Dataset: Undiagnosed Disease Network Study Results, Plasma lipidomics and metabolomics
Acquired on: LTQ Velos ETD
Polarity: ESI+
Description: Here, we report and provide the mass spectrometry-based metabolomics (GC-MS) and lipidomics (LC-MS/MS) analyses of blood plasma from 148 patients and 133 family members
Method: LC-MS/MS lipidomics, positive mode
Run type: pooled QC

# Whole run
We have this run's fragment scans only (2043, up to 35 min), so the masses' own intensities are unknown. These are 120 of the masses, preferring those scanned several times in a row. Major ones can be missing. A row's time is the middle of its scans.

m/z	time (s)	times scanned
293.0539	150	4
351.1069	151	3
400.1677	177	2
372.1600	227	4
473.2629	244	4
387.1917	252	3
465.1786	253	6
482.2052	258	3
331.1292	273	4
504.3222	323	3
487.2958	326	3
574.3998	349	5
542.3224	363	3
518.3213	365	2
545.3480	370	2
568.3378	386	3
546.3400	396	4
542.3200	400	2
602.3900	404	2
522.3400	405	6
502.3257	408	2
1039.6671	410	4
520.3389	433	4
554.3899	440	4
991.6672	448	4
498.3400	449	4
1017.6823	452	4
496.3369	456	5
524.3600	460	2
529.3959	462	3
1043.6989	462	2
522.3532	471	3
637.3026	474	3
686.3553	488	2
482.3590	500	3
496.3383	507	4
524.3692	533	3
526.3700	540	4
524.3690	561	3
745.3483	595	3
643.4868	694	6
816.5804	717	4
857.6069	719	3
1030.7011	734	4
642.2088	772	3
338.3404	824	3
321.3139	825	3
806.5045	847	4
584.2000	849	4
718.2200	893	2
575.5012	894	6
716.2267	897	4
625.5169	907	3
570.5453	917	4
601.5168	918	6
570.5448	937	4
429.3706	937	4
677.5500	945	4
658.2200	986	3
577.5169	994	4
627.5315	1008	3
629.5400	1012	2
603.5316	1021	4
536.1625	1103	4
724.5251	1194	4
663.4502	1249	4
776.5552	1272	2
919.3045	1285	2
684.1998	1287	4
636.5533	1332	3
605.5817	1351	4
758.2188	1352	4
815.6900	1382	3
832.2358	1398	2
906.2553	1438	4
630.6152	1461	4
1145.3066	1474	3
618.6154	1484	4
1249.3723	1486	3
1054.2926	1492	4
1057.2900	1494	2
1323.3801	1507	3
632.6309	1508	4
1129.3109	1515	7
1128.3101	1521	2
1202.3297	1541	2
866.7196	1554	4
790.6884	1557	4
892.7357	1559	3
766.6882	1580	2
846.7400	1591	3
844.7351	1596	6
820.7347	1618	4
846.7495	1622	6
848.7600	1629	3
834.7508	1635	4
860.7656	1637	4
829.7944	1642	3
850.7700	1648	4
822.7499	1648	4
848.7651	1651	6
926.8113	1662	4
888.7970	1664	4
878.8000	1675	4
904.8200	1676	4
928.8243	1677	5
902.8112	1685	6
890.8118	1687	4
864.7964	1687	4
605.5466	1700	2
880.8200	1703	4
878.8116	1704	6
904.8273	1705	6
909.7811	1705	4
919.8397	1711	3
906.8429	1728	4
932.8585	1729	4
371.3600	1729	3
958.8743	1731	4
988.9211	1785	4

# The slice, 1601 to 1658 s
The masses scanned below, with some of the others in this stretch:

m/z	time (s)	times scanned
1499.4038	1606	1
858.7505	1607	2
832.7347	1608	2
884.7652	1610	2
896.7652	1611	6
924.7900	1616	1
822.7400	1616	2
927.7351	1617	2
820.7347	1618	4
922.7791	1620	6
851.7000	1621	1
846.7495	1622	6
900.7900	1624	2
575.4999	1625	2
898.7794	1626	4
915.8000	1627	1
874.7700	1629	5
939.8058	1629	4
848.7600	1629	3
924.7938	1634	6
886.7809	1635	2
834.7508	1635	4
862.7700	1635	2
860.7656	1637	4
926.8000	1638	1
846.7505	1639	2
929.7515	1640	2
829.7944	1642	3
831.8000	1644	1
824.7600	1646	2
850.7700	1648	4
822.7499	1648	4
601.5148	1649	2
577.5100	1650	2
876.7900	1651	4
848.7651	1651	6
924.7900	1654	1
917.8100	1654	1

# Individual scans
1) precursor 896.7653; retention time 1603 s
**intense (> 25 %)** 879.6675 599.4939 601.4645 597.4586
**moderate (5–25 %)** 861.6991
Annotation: Composition C57H102NO6+; not identified further. Some main peaks are unassigned, so the spectrum may be mixed.

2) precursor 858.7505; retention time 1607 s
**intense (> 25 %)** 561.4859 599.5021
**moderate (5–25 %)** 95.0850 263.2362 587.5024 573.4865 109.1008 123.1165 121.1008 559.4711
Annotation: triacylglycerol; TG 51:4; C54H96O6; [M+NH4]+.
Fragment ions: m/z 599.5021 C39H67O4+; m/z 587.5024 C38H67O4+; m/z 573.4865 C37H65O4+; m/z 561.4859 C36H65O4+; m/z 559.4711 C36H63O4+; m/z 263.2362 C18H31O+; m/z 123.1165 C9H15+; m/z 121.1008 C9H13+; m/z 109.1008 C8H13+; m/z 95.0850 C7H11+

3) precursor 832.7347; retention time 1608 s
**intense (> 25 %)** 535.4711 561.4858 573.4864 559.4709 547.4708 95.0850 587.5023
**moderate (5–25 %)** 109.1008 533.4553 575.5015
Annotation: Lipid: TG 49:3 (C52H94O6, [M+NH4]+). Only the total of carbons and double bonds is known.
Fragment ions: m/z 587.5023 C38H67O4+; m/z 575.5015 C37H67O4+; m/z 573.4864 C37H65O4+; m/z 561.4858 C36H65O4+; m/z 559.4709 C36H63O4+; m/z 547.4708 C35H63O4+; m/z 535.4711 C34H63O4+; m/z 533.4553 C34H61O4+; m/z 109.1008 C8H13+; m/z 95.0850 C7H11+

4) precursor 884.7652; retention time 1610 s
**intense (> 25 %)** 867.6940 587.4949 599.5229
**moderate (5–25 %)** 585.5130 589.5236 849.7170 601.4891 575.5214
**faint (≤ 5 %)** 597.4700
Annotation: Composition C56H102NO6+; not identified further.

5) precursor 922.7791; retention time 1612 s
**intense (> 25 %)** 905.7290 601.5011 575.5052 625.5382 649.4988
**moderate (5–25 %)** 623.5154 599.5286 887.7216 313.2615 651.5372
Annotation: Composition C59H104NO6+; not identified further. This scan alone may not settle the call. Some main peaks are unassigned, so the spectrum may be mixed.

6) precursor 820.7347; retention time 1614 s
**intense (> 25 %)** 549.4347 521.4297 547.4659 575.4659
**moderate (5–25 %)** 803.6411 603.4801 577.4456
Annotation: Tentative composition C51H98NO6+. Some main peaks are unassigned, so the spectrum may be mixed.

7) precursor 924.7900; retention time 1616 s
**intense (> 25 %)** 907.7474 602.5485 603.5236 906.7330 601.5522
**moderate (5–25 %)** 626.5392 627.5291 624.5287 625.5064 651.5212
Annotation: Composition C59H104NO6+; not identified further. Likely class: Glycerolipids. The selected precursor is its M+2 isotope peak.

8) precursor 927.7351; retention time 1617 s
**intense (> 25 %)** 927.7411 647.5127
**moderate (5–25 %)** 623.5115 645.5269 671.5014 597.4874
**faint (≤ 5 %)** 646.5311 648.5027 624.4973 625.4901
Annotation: Composition C59H100NaO6+; not identified further. This scan alone may not settle the call.

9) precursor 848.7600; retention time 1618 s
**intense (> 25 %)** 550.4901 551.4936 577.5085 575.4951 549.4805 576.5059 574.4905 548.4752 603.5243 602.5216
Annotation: Tentative composition C53H100NO6+. The selected precursor is its M+2 isotope peak.

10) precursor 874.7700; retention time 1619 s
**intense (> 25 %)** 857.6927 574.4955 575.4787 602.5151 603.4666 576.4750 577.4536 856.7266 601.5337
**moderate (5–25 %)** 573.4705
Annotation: Tentative composition C55H102NO6+. The selected precursor is its M+2 isotope peak.

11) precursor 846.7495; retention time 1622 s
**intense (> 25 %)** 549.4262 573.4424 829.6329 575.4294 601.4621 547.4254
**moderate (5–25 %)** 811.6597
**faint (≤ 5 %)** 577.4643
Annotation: Composition C53H100NO6+; not identified further. This scan alone may not settle the call. Some main peaks are unassigned, so the spectrum may be mixed.

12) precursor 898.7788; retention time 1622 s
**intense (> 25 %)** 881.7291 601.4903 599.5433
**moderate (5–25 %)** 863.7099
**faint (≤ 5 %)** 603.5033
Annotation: Tentative composition C57H104NO6+. Some main peaks are unassigned, so the spectrum may be mixed.

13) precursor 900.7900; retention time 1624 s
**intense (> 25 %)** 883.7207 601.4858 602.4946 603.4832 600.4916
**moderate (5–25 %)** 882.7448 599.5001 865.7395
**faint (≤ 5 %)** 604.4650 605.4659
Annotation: Composition C57H104NO6+; not identified further. The selected precursor is its M+2 isotope peak.

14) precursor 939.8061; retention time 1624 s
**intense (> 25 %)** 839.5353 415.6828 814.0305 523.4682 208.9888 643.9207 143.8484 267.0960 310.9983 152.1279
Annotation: Composition C59H107N2O6+; not identified further. This ion alone may not settle the call.

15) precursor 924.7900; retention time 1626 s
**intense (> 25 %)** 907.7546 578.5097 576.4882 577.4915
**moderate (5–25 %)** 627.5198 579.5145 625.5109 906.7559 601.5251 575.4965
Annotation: Composition C59H104NO6+; not identified further. The selected precursor is its M+2 isotope peak.

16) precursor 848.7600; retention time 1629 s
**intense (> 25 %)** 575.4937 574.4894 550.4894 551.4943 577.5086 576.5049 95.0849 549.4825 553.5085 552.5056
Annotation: Tentative composition C53H100NO6+. The selected precursor is its M+2 isotope peak.

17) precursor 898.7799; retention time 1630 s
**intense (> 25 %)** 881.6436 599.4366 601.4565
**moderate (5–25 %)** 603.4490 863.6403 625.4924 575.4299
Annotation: Tentative composition C57H104NO6+. Some main peaks are unassigned, so the spectrum may be mixed.

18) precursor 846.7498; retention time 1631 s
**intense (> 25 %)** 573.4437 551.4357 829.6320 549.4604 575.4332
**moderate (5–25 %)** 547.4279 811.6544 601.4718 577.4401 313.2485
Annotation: Tentative composition C53H100NO6+. Some main peaks are unassigned, so the spectrum may be mixed.

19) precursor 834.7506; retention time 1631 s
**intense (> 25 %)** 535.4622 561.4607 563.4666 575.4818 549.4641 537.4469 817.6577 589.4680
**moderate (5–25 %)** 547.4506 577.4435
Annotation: Tentative composition C52H100NO6+. Some main peaks are unassigned, so the spectrum may be mixed.

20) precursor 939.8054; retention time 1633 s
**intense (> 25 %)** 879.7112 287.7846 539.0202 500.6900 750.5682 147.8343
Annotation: Tentative composition C59H107N2O6+. This ion alone may not settle the call.

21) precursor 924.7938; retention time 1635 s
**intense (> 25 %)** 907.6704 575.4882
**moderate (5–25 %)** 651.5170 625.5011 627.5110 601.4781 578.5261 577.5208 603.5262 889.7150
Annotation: Tentative composition C59H106NO6+. Some main peaks are unassigned, so the spectrum may be mixed.

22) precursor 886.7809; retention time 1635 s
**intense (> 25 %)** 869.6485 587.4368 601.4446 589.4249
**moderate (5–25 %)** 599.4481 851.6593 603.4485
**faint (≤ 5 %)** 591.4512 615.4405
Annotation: Tentative composition C56H104NO6+. Some main peaks are unassigned, so the spectrum may be mixed.

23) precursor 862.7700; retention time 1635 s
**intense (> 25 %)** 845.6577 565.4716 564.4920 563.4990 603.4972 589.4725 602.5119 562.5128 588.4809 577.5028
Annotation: Composition C54H102NO6+; not identified further. The selected precursor is its M+2 isotope peak.

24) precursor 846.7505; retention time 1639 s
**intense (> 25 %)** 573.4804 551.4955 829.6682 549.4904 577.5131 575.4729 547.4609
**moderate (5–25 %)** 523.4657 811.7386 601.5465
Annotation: Composition C53H100NO6+; not identified further.

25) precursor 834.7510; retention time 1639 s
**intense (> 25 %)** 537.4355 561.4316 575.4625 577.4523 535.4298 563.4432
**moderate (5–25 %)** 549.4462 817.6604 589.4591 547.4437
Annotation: Composition C52H100NO6+; not identified further. This scan alone may not settle the call. Some main peaks are unassigned, so the spectrum may be mixed.

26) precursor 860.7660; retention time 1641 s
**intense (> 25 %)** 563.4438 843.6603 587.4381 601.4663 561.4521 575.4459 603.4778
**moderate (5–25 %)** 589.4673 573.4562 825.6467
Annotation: Composition C54H102NO6+; not identified further. This scan alone may not settle the call. Some main peaks are unassigned, so the spectrum may be mixed.

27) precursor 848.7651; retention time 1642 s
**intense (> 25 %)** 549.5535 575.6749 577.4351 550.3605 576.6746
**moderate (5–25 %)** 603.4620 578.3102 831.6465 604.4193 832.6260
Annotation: Tentative composition C53H102NO6+. Some main peaks are unassigned, so the spectrum may be mixed.

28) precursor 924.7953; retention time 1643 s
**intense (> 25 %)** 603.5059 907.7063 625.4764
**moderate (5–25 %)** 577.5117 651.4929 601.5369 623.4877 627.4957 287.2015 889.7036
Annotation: Tentative composition C59H106NO6+. Some main peaks are unassigned, so the spectrum may be mixed.

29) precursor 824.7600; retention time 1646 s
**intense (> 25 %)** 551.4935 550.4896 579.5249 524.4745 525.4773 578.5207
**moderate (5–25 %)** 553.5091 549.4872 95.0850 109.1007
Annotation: Low-mass fragments fit 109.1007 C8H13+, 95.0850 C7H11+.

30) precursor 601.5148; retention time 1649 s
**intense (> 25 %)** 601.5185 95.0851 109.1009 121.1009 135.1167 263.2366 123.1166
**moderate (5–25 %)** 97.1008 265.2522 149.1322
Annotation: C39H69O4+; most likely C39H70O5 as [M+H-H2O]+. No structure assigned.
Fragment ions: m/z 601.5185 precursor; m/z 265.2522 C18H33O+; m/z 263.2366 C18H31O+; m/z 149.1322 C11H17+; m/z 135.1167 C10H15+; m/z 123.1166 C9H15+; m/z 121.1009 C9H13+; m/z 109.1009 C8H13+; m/z 97.1008 C7H13+; m/z 95.0851 C7H11+

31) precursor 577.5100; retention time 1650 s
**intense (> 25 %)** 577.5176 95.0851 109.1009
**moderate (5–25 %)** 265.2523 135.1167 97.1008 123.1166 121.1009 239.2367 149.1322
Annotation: Low-mass fragments fit 149.1322 C11H17+, 135.1167 C10H15+, 123.1166 C9H15+, 121.1009 C9H13+, 109.1009 C8H13+, 97.1008 C7H13+, 95.0851 C7H11+.

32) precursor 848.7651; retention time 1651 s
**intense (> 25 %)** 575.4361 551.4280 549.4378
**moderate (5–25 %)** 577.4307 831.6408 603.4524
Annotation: Composition C53H102NO6+; not identified further. This scan alone may not settle the call. Some main peaks are unassigned, so the spectrum may be mixed.

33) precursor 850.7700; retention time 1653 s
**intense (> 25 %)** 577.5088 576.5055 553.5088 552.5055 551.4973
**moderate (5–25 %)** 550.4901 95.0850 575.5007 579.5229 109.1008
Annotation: Tentative composition C53H102NO6+. The selected precursor is its M+2 isotope peak.

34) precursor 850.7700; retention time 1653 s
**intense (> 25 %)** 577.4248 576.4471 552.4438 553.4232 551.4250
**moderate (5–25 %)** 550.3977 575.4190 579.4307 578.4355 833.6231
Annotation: Tentative composition C53H102NO6+. The selected precursor is its M+2 isotope peak.

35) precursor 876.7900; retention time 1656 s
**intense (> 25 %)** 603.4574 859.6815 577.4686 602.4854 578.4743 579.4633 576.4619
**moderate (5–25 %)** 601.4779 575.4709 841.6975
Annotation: Tentative composition C55H104NO6+. The selected precursor is its M+2 isotope peak.

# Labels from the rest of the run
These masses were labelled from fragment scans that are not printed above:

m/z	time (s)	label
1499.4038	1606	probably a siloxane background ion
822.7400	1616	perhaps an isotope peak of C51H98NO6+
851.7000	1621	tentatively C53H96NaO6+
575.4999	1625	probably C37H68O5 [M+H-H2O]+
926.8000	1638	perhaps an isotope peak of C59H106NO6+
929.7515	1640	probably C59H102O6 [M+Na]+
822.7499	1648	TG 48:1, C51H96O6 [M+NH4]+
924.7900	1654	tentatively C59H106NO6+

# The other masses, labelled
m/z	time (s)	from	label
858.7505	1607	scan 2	TG 51:4, C54H96O6 [M+NH4]+
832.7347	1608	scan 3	TG 49:3, C52H94O6 [M+NH4]+
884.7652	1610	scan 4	probably C56H102NO6+
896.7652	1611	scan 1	probably C57H102NO6+ (the spectrum may be mixed)
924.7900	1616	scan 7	perhaps an isotope peak of C59H104NO6+
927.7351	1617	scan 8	probably C59H100NaO6+
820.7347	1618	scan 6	tentatively C51H98NO6+ (the spectrum may be mixed)
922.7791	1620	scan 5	probably C59H104NO6+ (the spectrum may be mixed)
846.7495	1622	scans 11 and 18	probably C53H100NO6+ (the spectrum may be mixed)
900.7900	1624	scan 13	perhaps an isotope peak of C57H104NO6+
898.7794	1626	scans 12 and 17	tentatively C57H104NO6+ (the spectrum may be mixed)
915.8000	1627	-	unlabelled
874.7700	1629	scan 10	perhaps an isotope peak of C55H102NO6+
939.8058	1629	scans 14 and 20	probably C59H107N2O6+
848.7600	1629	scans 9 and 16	perhaps an isotope peak of C53H100NO6+
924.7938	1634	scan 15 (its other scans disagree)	perhaps an isotope peak of C59H104NO6+
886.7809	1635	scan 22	tentatively C56H104NO6+ (the spectrum may be mixed)
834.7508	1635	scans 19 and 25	tentatively C52H100NO6+ (the spectrum may be mixed)
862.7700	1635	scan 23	perhaps an isotope peak of C54H102NO6+
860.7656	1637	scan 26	probably C54H102NO6+ (the spectrum may be mixed)
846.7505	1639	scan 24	probably C53H100NO6+
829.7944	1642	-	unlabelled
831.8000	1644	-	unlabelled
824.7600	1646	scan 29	unlabelled
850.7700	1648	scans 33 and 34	perhaps an isotope peak of C53H102NO6+
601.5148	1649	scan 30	probably C39H70O5 [M+H-H2O]+
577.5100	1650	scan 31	unlabelled
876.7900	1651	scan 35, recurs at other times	perhaps an isotope peak of C55H104NO6+ (perhaps background, or a peak's tail)
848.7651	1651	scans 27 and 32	tentatively C53H102NO6+ (the spectrum may be mixed)
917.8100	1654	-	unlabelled